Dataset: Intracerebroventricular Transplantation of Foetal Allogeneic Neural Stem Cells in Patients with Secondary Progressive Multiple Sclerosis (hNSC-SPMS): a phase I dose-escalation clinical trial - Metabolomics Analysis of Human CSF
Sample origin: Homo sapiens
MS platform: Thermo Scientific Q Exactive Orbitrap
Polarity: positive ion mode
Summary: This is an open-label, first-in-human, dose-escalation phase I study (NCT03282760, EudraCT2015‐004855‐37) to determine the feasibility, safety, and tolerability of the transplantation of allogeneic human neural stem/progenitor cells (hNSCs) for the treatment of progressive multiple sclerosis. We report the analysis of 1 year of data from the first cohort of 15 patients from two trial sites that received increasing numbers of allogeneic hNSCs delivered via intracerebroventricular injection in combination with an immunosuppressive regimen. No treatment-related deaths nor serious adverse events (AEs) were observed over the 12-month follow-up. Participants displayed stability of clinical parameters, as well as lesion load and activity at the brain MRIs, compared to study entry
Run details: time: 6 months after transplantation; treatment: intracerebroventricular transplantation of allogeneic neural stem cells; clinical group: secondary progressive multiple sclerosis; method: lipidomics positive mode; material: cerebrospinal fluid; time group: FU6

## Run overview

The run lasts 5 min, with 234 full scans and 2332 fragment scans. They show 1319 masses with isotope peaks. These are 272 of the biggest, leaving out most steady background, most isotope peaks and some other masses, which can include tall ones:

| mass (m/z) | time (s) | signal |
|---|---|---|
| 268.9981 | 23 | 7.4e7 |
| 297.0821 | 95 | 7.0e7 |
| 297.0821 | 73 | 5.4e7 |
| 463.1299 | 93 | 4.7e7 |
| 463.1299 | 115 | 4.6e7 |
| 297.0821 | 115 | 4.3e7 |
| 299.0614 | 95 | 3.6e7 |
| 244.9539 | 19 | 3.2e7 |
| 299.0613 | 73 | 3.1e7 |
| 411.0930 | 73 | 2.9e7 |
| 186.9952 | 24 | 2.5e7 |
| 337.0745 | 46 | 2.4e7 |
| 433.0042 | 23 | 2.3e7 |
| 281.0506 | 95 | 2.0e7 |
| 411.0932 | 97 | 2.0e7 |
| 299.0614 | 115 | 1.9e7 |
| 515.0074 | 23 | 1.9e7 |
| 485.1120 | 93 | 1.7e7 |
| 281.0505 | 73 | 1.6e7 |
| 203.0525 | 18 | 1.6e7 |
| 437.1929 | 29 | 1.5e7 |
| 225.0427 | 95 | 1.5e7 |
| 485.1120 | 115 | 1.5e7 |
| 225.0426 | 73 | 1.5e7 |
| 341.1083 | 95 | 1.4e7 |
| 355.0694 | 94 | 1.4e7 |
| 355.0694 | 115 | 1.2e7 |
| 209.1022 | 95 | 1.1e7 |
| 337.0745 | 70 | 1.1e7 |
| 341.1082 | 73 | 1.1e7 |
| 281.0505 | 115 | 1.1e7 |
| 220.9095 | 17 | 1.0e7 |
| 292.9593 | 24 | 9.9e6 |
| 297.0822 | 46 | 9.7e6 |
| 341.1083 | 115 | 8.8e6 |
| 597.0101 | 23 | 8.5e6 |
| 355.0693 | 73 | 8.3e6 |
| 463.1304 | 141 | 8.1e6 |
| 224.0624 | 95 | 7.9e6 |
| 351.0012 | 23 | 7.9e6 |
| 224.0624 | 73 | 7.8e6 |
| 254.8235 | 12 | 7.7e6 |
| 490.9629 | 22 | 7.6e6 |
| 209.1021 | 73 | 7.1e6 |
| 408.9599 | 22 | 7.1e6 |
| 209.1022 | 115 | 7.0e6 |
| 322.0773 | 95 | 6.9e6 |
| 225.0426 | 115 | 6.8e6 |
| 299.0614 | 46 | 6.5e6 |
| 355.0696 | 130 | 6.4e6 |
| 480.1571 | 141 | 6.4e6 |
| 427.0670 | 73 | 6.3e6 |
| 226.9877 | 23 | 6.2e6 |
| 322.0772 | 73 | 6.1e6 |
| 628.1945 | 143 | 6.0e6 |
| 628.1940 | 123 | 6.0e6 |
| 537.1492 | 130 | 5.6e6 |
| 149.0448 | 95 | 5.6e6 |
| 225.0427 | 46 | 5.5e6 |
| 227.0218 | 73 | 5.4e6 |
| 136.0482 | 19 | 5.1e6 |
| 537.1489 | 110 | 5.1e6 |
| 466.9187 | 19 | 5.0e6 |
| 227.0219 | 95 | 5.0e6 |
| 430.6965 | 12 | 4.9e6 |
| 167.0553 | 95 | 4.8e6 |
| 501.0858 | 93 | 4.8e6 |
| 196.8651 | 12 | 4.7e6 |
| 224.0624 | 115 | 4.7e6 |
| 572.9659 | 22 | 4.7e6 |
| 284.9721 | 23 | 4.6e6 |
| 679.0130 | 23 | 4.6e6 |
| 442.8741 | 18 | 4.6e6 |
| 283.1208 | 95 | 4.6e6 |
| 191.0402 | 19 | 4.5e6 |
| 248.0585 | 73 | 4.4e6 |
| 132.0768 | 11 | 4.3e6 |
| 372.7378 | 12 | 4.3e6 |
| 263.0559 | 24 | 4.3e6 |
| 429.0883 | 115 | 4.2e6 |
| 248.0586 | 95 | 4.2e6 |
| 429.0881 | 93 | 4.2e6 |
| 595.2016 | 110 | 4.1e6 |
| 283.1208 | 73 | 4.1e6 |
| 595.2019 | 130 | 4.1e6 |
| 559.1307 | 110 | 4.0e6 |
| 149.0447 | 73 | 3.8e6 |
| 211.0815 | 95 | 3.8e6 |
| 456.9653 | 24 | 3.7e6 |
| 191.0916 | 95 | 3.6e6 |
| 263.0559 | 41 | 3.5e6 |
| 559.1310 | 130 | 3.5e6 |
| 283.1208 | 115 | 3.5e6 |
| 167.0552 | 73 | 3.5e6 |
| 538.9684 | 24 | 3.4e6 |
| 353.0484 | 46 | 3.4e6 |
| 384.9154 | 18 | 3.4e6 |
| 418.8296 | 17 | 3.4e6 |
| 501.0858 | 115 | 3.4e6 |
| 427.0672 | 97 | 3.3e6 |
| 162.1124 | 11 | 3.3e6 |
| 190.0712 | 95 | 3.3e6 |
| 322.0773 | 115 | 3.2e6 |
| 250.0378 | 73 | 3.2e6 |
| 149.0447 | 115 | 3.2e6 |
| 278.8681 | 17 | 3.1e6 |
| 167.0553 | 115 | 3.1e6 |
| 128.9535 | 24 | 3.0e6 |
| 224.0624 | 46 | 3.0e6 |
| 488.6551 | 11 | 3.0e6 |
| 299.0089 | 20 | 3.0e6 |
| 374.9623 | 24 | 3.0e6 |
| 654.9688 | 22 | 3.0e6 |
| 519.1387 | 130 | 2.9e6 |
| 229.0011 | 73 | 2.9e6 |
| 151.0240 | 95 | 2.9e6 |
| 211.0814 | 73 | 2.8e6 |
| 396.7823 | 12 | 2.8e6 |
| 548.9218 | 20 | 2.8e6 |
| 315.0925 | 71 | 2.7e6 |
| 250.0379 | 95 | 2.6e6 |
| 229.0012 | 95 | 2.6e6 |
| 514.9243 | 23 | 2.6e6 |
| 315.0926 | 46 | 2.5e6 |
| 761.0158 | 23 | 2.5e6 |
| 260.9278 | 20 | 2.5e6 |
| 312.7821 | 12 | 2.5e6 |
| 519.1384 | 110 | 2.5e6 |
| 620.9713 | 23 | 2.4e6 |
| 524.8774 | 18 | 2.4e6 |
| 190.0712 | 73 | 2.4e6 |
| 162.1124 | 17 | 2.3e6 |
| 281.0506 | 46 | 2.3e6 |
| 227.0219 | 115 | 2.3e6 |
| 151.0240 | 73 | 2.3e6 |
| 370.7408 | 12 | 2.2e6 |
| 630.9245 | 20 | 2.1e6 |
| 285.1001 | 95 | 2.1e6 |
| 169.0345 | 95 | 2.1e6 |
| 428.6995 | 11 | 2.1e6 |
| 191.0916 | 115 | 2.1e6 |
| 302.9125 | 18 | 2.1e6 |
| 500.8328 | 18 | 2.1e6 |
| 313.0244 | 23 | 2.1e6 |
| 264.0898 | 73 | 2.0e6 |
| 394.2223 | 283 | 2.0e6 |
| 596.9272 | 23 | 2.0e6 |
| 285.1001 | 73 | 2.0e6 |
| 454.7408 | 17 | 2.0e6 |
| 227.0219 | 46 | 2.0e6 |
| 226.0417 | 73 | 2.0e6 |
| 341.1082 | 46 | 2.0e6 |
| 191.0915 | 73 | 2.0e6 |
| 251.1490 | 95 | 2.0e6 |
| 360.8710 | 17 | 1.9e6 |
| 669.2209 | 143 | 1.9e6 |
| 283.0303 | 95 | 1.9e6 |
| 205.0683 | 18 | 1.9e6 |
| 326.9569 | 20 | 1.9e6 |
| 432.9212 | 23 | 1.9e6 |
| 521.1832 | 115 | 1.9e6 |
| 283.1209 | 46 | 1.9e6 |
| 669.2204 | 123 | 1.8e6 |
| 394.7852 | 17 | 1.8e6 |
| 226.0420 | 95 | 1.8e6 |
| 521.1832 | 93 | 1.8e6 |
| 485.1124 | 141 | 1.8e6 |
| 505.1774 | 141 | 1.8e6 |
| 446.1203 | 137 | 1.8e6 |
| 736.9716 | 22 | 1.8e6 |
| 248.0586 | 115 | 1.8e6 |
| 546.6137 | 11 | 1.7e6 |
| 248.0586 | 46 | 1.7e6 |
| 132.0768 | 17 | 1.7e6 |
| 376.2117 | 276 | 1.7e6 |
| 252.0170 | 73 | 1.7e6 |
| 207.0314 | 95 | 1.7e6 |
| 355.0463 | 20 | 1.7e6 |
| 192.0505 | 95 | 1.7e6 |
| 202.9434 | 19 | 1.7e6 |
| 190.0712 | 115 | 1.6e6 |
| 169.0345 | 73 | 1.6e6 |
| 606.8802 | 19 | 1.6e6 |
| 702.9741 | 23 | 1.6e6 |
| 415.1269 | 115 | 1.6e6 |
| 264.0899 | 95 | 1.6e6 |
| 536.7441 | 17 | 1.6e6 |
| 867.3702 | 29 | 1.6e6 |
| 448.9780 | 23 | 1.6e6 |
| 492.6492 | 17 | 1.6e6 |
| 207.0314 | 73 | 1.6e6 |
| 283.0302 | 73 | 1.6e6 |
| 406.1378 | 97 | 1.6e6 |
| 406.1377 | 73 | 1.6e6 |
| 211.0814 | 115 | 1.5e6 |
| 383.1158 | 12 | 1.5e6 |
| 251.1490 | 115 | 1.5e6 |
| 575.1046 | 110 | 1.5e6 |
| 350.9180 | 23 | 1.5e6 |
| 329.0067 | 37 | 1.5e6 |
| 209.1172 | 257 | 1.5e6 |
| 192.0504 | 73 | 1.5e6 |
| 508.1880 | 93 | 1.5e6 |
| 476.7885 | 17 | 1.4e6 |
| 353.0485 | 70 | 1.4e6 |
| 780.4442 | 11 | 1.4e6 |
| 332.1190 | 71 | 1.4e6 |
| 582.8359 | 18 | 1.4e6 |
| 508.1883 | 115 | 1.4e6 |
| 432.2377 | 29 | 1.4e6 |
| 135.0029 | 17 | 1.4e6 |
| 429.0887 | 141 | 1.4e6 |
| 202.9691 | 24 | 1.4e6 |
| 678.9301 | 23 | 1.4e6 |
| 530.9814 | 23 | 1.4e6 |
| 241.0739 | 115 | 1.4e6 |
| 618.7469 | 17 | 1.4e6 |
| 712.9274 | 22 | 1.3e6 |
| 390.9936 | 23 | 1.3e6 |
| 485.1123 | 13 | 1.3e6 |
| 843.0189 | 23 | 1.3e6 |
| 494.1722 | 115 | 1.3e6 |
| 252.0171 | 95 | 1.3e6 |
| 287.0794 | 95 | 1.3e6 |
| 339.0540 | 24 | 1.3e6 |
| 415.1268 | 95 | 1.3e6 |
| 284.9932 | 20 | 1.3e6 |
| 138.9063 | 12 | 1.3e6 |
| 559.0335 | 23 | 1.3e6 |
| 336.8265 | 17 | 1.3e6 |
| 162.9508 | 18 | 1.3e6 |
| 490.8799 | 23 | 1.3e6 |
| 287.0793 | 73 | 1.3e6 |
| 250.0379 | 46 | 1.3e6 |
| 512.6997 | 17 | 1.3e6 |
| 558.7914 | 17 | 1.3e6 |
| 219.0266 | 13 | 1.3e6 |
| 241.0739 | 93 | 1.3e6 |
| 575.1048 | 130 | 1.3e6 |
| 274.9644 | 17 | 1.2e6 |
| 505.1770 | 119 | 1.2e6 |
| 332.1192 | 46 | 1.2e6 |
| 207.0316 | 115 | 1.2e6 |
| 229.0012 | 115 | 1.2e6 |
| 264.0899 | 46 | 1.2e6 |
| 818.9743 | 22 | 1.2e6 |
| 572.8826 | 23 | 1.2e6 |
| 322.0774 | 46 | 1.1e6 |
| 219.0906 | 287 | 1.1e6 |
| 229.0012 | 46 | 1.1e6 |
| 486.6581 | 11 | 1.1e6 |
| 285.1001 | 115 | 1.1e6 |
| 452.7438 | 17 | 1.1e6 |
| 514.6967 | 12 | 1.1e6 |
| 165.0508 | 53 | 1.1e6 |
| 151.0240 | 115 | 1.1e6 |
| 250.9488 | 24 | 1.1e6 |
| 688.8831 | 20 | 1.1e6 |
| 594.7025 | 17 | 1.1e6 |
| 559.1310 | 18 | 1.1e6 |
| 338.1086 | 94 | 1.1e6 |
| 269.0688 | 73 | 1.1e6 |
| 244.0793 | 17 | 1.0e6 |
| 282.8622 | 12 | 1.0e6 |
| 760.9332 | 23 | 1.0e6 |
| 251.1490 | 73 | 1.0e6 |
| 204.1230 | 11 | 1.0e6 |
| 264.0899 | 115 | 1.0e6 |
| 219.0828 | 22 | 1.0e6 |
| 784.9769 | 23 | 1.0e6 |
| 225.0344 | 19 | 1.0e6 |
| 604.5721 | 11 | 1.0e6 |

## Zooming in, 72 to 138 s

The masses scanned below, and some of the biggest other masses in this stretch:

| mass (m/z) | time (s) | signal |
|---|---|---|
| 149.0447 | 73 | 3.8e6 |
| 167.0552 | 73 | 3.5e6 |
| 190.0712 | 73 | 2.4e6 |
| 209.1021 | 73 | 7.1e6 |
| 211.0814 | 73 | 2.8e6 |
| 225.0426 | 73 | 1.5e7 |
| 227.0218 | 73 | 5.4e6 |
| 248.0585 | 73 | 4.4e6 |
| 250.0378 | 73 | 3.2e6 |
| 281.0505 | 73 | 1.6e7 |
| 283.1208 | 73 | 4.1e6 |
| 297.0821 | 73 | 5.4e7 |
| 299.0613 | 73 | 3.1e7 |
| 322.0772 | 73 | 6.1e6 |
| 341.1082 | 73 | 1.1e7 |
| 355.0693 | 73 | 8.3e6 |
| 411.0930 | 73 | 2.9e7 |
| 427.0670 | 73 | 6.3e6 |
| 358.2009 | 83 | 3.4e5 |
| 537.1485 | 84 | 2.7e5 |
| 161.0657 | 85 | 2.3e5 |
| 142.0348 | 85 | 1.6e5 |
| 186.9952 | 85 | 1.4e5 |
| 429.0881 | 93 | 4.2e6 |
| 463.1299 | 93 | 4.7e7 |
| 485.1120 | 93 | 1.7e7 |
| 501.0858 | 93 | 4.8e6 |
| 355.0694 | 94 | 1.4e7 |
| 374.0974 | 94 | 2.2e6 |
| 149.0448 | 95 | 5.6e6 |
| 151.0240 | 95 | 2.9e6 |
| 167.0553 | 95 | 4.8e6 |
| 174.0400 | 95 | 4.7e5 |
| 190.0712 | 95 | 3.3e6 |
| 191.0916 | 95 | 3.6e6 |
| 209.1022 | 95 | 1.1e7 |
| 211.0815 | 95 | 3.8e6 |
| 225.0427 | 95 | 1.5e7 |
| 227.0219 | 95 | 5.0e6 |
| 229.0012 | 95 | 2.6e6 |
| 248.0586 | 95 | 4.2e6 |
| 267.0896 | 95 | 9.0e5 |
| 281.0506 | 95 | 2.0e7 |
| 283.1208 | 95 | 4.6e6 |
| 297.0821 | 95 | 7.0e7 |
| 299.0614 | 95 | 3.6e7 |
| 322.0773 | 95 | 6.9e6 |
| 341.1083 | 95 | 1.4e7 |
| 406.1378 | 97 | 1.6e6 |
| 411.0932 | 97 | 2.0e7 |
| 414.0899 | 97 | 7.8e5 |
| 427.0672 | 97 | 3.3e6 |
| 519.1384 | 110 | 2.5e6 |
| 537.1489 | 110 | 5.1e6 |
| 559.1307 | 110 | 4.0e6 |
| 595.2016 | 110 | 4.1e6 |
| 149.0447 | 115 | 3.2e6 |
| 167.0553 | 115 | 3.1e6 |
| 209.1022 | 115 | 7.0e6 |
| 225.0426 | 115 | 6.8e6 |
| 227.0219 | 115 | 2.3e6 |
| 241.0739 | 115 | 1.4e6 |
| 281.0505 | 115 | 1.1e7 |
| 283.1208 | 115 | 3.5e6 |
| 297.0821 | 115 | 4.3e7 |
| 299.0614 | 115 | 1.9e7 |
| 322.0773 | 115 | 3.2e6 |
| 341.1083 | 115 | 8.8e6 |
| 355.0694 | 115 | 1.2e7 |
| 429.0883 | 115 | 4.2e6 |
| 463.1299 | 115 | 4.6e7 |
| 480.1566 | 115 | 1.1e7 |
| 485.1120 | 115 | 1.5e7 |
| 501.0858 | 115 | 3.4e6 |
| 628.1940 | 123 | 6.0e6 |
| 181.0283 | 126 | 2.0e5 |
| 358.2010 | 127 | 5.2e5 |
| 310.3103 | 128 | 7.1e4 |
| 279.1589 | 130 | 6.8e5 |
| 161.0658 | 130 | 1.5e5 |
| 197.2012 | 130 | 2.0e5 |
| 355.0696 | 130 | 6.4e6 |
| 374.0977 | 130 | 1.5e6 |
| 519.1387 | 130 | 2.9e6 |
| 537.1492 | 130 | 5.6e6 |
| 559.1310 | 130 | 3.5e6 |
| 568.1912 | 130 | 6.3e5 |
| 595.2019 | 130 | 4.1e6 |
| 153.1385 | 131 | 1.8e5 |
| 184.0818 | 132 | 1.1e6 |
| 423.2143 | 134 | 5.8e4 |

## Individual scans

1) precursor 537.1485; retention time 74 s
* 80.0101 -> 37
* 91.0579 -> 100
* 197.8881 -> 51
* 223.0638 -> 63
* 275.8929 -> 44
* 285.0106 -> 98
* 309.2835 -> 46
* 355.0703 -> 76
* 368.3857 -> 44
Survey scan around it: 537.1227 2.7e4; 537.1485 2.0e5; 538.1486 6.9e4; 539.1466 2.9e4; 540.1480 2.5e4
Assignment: Likely siloxane background ion. This scan alone may not settle the call. Estimated probability 0.93.

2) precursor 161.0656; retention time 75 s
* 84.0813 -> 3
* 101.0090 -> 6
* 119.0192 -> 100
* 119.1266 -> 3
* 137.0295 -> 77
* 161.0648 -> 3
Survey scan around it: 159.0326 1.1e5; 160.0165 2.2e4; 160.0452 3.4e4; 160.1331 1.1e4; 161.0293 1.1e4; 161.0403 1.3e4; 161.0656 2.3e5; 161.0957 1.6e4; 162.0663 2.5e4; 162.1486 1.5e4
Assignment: Reads as magnesium adduct ion (MgC5H13O4+). Estimated probability 0.81.

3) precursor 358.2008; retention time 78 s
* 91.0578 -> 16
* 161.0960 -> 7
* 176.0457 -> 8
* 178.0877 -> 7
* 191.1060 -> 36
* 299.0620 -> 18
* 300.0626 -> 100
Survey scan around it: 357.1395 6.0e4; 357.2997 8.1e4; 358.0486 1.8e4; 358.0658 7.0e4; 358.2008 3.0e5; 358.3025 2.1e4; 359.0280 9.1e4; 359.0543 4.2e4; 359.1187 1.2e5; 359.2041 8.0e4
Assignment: Ion formula probably C21H28NO4+. Much of the strong signal is not assigned to this ion.

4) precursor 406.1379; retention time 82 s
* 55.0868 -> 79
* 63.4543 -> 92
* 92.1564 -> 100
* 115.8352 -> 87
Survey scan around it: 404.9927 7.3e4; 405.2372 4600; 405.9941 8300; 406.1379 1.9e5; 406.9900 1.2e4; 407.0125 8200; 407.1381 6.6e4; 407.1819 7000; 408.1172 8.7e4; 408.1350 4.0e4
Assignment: Likely siloxane background ion. This scan alone may not settle the call. Estimated probability 0.93.

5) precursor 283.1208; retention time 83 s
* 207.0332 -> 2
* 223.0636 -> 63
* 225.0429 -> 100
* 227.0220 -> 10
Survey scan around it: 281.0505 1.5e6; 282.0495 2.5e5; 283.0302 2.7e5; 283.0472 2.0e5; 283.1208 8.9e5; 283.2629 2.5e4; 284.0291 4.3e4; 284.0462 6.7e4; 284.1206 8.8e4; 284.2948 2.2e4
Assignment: Likely siloxane background ion. Estimated probability 0.95.

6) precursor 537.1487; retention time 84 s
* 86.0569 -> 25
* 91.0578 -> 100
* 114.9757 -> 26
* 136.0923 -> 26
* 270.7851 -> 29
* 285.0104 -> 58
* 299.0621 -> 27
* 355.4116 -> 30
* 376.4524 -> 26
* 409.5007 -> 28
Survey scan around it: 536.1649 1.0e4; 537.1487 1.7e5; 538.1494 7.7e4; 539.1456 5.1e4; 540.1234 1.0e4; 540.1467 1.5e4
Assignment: Likely siloxane background ion. This scan alone may not settle the call. Estimated probability 0.93.

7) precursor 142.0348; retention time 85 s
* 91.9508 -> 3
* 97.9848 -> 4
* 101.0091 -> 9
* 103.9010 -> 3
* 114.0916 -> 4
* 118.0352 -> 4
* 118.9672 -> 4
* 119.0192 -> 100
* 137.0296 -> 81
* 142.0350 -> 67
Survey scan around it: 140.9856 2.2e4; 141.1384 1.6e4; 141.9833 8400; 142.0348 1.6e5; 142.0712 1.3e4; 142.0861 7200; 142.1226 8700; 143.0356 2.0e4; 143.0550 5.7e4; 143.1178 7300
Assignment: Reads as magnesium adduct ion (MgC4H8NO3+). Estimated probability 0.95.

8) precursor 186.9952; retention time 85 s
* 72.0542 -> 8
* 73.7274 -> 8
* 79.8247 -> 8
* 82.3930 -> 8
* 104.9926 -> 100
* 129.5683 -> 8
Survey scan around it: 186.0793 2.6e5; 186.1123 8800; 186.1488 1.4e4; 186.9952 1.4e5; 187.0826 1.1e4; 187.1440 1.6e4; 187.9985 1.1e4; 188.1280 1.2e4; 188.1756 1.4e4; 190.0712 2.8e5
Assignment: Ion formula probably C10H4O2P+. Possibly formed in the source. Much of the strong signal is not assigned to this ion.

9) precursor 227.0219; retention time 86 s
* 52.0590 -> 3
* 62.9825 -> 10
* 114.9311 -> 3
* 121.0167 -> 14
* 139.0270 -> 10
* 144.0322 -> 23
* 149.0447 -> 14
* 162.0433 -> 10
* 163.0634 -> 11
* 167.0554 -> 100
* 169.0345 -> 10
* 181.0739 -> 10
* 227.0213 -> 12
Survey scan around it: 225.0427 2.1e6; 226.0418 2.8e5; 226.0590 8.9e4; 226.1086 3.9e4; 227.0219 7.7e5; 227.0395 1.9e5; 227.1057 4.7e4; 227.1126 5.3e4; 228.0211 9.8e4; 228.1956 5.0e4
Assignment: Likely siloxane background ion. Estimated probability 0.95.

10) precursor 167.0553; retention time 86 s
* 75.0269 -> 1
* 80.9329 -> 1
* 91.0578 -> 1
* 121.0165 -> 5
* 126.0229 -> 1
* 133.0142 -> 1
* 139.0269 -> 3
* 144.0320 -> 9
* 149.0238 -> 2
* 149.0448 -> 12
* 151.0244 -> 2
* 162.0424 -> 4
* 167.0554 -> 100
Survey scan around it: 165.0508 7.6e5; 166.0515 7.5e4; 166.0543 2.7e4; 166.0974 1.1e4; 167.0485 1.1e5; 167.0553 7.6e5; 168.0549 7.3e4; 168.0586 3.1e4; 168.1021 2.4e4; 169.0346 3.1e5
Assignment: Tentatively Xylonic acid, O=C(O)C(O)C(O)C(O)CO (C5H10O6, [M+H]+).

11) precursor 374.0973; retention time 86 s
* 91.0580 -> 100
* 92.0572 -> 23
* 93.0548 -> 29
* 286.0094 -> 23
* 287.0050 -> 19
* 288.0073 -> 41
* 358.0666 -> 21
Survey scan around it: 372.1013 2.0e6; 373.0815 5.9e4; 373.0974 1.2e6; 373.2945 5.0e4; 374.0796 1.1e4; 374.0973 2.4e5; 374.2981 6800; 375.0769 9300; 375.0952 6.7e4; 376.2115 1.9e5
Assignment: Ranked ion formulas (unconfirmed): C15H18F2N3O4S+, score 0.54. Top candidate: [M+H]+ of C15H17F2N3O4S. Under C15H18F2N3O4S+: peaks explained: 358.0666 C14H14F2N3O4S+, 286.0094 C10H6F2N3O3S+, 93.0548 C3H9O3+, 91.0580 C4H11S+.

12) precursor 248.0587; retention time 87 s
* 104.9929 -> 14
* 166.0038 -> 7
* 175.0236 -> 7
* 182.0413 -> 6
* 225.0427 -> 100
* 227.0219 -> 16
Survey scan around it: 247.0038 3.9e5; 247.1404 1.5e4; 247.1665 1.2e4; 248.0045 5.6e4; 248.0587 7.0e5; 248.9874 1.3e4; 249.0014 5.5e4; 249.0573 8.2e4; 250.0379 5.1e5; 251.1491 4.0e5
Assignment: Likely siloxane background ion. Estimated probability 0.95.

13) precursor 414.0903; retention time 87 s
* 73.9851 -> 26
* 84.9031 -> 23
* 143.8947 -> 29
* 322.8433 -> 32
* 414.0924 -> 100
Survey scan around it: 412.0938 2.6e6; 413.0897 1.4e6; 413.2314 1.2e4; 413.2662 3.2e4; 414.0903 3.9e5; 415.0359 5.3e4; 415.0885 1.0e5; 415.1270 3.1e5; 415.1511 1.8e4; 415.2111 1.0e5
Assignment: Likely inorganic or metal-containing ion. Estimated probability 0.65.

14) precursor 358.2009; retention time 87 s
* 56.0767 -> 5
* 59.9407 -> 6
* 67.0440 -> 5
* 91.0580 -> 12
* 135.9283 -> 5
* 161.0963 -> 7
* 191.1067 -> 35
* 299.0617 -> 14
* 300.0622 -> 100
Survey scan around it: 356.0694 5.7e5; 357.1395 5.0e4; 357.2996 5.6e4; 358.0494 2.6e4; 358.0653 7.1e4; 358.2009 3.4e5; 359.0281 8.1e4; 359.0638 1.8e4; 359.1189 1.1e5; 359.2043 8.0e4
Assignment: Ion formula probably C21H28NO4+. Much of the strong signal is not assigned to this ion.

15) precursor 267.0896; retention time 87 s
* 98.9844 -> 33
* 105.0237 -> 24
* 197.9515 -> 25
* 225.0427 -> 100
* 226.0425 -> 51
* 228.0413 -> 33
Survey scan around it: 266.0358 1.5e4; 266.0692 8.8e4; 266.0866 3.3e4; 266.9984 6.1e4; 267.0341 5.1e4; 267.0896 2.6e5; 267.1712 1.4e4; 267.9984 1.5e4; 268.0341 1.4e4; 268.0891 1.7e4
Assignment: Likely siloxane background ion. Estimated probability 0.95.

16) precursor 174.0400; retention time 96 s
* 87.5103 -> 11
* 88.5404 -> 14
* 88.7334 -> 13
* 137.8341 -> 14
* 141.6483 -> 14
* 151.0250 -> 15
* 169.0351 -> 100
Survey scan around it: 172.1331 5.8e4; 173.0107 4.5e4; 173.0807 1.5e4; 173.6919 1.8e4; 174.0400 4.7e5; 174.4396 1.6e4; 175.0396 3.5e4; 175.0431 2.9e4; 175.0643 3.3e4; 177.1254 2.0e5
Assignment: Ion formula probably C6H8NO5+. Much of the strong signal is not assigned to this ion.

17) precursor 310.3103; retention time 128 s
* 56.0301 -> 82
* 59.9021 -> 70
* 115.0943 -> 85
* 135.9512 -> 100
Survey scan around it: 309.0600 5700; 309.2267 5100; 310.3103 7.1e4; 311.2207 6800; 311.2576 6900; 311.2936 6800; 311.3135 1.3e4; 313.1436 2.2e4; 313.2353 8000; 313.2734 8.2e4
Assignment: Ion formula probably C20H40NO+. Much of the strong signal is not assigned to this ion.

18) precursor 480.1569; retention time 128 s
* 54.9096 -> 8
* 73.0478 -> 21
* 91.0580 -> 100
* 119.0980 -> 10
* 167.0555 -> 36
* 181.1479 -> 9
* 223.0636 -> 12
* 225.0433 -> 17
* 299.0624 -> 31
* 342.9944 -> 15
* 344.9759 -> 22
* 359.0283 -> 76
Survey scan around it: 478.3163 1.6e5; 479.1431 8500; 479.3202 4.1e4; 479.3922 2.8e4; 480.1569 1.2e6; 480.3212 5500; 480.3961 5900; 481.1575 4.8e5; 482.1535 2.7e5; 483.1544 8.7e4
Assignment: Likely siloxane background ion. Estimated probability 0.95.

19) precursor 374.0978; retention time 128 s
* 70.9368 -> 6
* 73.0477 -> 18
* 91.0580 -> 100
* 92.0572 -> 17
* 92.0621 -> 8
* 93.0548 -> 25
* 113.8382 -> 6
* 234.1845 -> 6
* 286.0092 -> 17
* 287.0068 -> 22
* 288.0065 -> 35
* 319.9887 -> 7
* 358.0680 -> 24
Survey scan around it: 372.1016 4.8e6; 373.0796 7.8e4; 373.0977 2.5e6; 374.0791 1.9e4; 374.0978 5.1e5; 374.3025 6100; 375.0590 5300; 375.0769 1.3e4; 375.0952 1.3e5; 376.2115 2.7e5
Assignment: Ranked ion formulas (unconfirmed): C15H18F2N3O4S+, score 0.60. Top candidate: [M+H]+ of C15H17F2N3O4S. Under C15H18F2N3O4S+: peaks explained: 358.0680 C14H14F2N3O4S+, 286.0092 C10H6F2N3O3S+, 93.0548 C3H9O3+, 91.0580 C4H11S+.

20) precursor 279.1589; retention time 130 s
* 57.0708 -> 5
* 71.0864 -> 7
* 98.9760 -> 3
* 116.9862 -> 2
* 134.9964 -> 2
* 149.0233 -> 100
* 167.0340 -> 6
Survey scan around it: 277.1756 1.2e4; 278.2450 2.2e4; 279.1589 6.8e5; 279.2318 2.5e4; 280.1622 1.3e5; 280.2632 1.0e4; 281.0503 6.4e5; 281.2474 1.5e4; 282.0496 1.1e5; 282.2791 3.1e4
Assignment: Tentatively MEHP, CCCCC(CC)COC(=O)c1ccccc1C(=O)O (C16H22O4, [M+H]+). Estimated probability 0.55. Class: Benzene and substituted derivatives.
Peak formulas, by exact mass: 57.0708: C4H9+ | 71.0864: C5H11+ | 149.0233: C8H5O3+ | 167.0340: C8H7O4+
Ranked candidates for C16H22O4 [M+H]+: MEHP, CCCCC(CC)COC(=O)c1ccccc1C(=O)O (55%) | Dibutyl phthalate, CCCCOC(=O)c1ccccc1C(=O)OCCCC (8%) | Octyl hydrogen phthalate, CCCCCCCCOC(=O)c1ccccc1C(=O)O (6%) | Diisobutyl phthalate, CC(C)COC(=O)c1ccccc1C(=O)OCC(C)C (4%) | something else (27%)

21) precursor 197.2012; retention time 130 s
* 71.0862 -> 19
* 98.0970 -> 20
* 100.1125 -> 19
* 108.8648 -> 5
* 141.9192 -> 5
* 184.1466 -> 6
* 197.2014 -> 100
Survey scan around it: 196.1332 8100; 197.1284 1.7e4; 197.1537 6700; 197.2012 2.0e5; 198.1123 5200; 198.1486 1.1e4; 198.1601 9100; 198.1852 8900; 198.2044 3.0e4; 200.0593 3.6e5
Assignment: Ion formula probably C12H25N2+. Estimated probability 0.81.
Peak formulas, by exact mass: 71.0862: C5H11+ | 98.0970: C6H12N+ (loss of C6H13N) | 100.1125: C6H14N+ (loss of C6H11N) | 197.2014: C12H25N2+ precursor

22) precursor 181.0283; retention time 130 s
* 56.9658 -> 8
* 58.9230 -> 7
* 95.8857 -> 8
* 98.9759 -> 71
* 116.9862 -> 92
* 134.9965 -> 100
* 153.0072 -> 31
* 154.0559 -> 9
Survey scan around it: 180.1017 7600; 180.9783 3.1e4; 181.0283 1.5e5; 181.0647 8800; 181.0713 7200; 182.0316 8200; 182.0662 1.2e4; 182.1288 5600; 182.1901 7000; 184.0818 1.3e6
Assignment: Reads as calcium adduct ion (CaC9H10Na+). Estimated probability 0.95.

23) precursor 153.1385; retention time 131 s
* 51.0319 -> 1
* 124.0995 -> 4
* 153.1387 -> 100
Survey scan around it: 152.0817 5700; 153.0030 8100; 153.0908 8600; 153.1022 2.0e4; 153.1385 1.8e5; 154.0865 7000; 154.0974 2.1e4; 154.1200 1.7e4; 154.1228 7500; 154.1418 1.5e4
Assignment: The ion is C9H17N2+. This scan alone may not settle the call. Estimated probability 0.98.

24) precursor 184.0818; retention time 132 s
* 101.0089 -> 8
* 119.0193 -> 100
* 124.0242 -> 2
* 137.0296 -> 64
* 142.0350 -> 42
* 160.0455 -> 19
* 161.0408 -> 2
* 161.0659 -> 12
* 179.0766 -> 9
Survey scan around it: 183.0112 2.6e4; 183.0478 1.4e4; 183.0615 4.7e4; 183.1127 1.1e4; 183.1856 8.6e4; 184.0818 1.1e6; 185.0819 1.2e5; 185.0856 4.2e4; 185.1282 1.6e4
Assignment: Reads as magnesium adduct ion (MgC7H14NO3+). Estimated probability 0.67.

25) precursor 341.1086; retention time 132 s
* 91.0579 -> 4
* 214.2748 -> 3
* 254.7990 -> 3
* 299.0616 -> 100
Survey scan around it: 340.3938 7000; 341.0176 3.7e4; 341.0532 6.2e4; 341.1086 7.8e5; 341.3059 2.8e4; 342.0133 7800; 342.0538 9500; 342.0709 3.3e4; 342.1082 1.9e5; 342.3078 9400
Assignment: Likely siloxane background ion. This scan alone may not settle the call. Estimated probability 0.93.

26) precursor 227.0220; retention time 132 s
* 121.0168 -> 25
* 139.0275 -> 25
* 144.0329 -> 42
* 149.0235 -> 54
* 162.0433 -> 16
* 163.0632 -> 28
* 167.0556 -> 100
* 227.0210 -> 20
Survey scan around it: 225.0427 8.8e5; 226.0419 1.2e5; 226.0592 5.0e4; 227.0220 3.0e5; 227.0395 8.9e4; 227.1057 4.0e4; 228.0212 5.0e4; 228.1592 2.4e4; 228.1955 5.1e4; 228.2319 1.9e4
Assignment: Likely siloxane background ion. Estimated probability 0.95.

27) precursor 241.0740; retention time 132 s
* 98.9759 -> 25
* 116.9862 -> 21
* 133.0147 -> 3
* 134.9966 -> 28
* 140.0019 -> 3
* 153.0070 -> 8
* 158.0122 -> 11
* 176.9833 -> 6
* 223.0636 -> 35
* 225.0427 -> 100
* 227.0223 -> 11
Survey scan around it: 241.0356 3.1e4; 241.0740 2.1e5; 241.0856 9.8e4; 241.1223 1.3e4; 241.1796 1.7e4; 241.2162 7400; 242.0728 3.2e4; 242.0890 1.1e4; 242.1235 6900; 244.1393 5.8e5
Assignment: Likely siloxane background ion. Estimated probability 0.95.

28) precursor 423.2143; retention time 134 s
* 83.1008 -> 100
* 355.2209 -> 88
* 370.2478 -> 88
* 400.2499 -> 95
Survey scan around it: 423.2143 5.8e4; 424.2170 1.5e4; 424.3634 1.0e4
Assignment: Ion formula probably C24H32NaO5+. Another ion of the same compound would help confirm this. Much of the strong signal is not assigned to this ion.

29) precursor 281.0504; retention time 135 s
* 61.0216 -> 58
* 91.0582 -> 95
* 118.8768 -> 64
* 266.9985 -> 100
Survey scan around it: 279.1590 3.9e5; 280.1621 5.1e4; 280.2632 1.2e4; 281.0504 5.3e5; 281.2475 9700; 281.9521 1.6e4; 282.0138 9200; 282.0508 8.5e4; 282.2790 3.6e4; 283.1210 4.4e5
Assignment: Likely siloxane background ion. This scan alone may not settle the call. Estimated probability 0.93.

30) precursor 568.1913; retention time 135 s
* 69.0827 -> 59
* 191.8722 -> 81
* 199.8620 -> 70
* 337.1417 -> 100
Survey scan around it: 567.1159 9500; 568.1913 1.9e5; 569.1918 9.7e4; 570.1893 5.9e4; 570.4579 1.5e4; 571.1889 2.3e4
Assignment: Likely siloxane background ion. This scan alone may not settle the call. Estimated probability 0.93.

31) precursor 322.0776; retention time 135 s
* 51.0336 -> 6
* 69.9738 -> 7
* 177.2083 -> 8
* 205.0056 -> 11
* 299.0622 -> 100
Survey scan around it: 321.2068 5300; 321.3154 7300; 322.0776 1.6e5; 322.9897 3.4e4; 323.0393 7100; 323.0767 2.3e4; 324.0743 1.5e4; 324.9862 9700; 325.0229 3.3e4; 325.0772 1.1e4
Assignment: Likely siloxane background ion. This scan alone may not settle the call. Estimated probability 0.93.

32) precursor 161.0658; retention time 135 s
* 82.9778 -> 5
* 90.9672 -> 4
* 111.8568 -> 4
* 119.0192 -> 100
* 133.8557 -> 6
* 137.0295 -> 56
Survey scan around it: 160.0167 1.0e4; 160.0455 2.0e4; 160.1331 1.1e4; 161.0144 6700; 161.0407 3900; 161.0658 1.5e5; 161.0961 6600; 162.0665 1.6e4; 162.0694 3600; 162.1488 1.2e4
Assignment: Reads as magnesium adduct ion (MgC5H13O4+). This scan alone may not settle the call. Estimated probability 0.79.

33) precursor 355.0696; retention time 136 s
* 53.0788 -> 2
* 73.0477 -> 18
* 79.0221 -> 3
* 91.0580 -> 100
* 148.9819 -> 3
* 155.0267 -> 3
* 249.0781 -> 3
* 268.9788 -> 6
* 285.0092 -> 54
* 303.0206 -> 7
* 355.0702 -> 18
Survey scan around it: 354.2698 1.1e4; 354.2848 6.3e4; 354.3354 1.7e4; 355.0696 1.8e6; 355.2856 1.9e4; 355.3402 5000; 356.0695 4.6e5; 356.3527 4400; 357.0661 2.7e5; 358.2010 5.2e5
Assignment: Likely siloxane background ion. Estimated probability 0.95.

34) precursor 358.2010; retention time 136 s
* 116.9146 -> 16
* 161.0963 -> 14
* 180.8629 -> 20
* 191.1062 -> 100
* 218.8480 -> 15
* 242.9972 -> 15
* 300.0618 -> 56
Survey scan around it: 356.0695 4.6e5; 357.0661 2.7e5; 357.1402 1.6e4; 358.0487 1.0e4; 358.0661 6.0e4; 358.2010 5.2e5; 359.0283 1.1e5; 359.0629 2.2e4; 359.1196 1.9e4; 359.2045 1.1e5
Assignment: Tentatively Bisphenol A diglycidyl ether, CC(C)(c1ccc(OCC2CO2)cc1)c1ccc(OCC2CO2)cc1 (C21H24O4, [M+NH4]+). Much of the strong signal is not assigned to this ion.

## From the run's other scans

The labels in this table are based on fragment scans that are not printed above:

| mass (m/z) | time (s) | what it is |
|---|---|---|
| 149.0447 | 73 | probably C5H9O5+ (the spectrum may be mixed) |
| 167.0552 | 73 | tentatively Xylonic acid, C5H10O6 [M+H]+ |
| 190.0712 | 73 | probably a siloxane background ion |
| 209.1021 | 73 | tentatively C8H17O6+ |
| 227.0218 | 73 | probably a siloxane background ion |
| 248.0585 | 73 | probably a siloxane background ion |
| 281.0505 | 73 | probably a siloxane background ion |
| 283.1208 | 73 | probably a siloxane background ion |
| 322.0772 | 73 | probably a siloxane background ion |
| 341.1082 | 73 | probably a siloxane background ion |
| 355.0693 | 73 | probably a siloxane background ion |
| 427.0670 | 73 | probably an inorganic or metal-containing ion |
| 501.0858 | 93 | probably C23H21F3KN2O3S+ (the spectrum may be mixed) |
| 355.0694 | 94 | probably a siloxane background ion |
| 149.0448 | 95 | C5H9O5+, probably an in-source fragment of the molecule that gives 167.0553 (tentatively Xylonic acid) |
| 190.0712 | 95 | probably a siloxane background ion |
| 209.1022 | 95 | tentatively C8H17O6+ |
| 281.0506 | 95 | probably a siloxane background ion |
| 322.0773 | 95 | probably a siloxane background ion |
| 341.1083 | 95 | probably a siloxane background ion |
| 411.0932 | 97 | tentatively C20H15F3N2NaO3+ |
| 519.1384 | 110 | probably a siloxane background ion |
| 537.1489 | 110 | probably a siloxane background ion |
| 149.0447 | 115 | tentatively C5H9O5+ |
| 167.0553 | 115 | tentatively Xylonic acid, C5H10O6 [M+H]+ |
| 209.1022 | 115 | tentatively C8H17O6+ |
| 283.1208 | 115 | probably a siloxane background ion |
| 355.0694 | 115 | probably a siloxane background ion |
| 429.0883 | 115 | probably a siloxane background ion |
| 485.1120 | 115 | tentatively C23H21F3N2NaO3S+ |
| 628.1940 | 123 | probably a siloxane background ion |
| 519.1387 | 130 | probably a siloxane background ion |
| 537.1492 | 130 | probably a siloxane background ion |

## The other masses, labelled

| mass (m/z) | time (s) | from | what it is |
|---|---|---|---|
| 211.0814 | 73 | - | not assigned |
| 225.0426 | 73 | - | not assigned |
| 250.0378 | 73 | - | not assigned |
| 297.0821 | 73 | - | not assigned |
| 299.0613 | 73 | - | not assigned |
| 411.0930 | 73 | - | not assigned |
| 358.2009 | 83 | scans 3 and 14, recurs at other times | tentatively C21H28NO4+ (the spectrum may be mixed) (perhaps background, or a peak's tail) |
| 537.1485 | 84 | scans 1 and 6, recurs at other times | probably a siloxane background ion (perhaps background, or a peak's tail) |
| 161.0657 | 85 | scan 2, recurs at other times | probably a magnesium adduct ion (perhaps background, or a peak's tail) |
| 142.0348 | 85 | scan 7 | probably a magnesium adduct ion |
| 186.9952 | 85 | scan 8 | tentatively C10H4O2P+ (the spectrum may be mixed) |
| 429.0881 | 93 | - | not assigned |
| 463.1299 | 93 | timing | probably [M+H]+ of the molecule that gives 501.0858 (C23H21F3N2O3S) |
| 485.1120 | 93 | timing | probably [M+Na]+ of the molecule that gives 501.0858 (C23H21F3N2O3S) |
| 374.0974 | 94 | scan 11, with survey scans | probably an isotope peak of 371.1008 |
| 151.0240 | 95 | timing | probably an in-source fragment of the molecule that gives 167.0553 (tentatively Xylonic acid) |
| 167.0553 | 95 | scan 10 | tentatively Xylonic acid, C5H10O6 [M+H]+ |
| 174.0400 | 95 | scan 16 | tentatively C6H8NO5+ (the spectrum may be mixed) |
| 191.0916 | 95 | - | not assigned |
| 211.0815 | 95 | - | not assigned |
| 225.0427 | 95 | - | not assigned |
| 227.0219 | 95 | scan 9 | probably a siloxane background ion |
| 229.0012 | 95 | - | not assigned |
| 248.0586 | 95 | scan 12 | probably a siloxane background ion |
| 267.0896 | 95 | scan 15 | probably a siloxane background ion |
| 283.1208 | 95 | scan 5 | probably a siloxane background ion |
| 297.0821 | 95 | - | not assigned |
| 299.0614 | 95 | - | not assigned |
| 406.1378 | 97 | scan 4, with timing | probably [M+NH4]+ of the molecule that gives 411.0932 (tentatively C20H15F3N2O3) |
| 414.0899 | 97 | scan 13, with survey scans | probably an isotope peak of 411.0932 |
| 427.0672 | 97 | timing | probably [M+K]+ of the molecule that gives 411.0932 (tentatively C20H15F3N2O3) |
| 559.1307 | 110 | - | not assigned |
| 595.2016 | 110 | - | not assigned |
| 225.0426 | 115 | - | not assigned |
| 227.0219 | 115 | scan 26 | probably a siloxane background ion |
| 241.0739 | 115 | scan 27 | probably a siloxane background ion |
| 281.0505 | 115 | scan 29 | probably a siloxane background ion |
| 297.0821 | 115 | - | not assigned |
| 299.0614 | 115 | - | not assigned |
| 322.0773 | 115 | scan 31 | probably a siloxane background ion |
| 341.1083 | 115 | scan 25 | probably a siloxane background ion |
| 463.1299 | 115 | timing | probably [M+H]+ of the molecule that gives 485.1120 (tentatively C23H21F3N2O3S) |
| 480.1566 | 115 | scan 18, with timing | probably [M+NH4]+ of the molecule that gives 485.1120 (tentatively C23H21F3N2O3S) |
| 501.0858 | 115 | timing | probably [M+K]+ of the molecule that gives 485.1120 (tentatively C23H21F3N2O3S) |
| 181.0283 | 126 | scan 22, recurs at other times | probably a calcium adduct ion (perhaps background, or a peak's tail) |
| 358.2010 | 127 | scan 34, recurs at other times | tentatively Bisphenol A diglycidyl ether, C21H24O4 [M+NH4]+ (the spectrum may be mixed), usually a lab contaminant (perhaps background, or a peak's tail) |
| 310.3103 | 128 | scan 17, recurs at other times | tentatively C20H40NO+ (the spectrum may be mixed) (perhaps background, or a peak's tail) |
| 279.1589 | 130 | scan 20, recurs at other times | tentatively MEHP, C16H22O4 [M+H]+, usually a lab contaminant (perhaps background, or a peak's tail) |
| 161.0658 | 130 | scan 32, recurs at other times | probably a magnesium adduct ion (perhaps background, or a peak's tail) |
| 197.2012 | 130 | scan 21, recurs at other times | tentatively C12H25N2+ (perhaps background, or a peak's tail) |
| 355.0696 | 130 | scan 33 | probably a siloxane background ion |
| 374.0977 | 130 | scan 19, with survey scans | probably an isotope peak of 371.1010 |
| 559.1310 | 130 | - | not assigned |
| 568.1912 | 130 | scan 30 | probably a siloxane background ion |
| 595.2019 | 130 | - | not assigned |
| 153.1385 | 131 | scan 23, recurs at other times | probably C9H17N2+ (perhaps background, or a peak's tail) |
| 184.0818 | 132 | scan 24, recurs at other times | probably a magnesium adduct ion (perhaps background, or a peak's tail) |
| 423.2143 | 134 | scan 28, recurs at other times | tentatively C24H32NaO5+ (the spectrum may be mixed) (perhaps background, or a peak's tail) |

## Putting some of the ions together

- At 93 s, 3 masses probably come from one molecule, C23H21F3N2O3S: 501.0858 [M+K]+, 463.1299 [M+H]+ and 485.1120 [M+Na]+.
- At 95 s, 3 masses probably come from one molecule, tentatively Xylonic acid (C5H10O6): 167.0553 [M+H]+, 149.0448 fragment and 151.0240 fragment.
- At 97 s, 3 masses probably come from one molecule, C20H15F3N2O3: 411.0932 [M+Na]+, 406.1378 [M+NH4]+ and 427.0672 [M+K]+.
- At 115 s, 4 masses probably come from one molecule, C23H21F3N2O3S: 485.1120 [M+Na]+, 463.1299 [M+H]+, 480.1566 [M+NH4]+ and 501.0858 [M+K]+.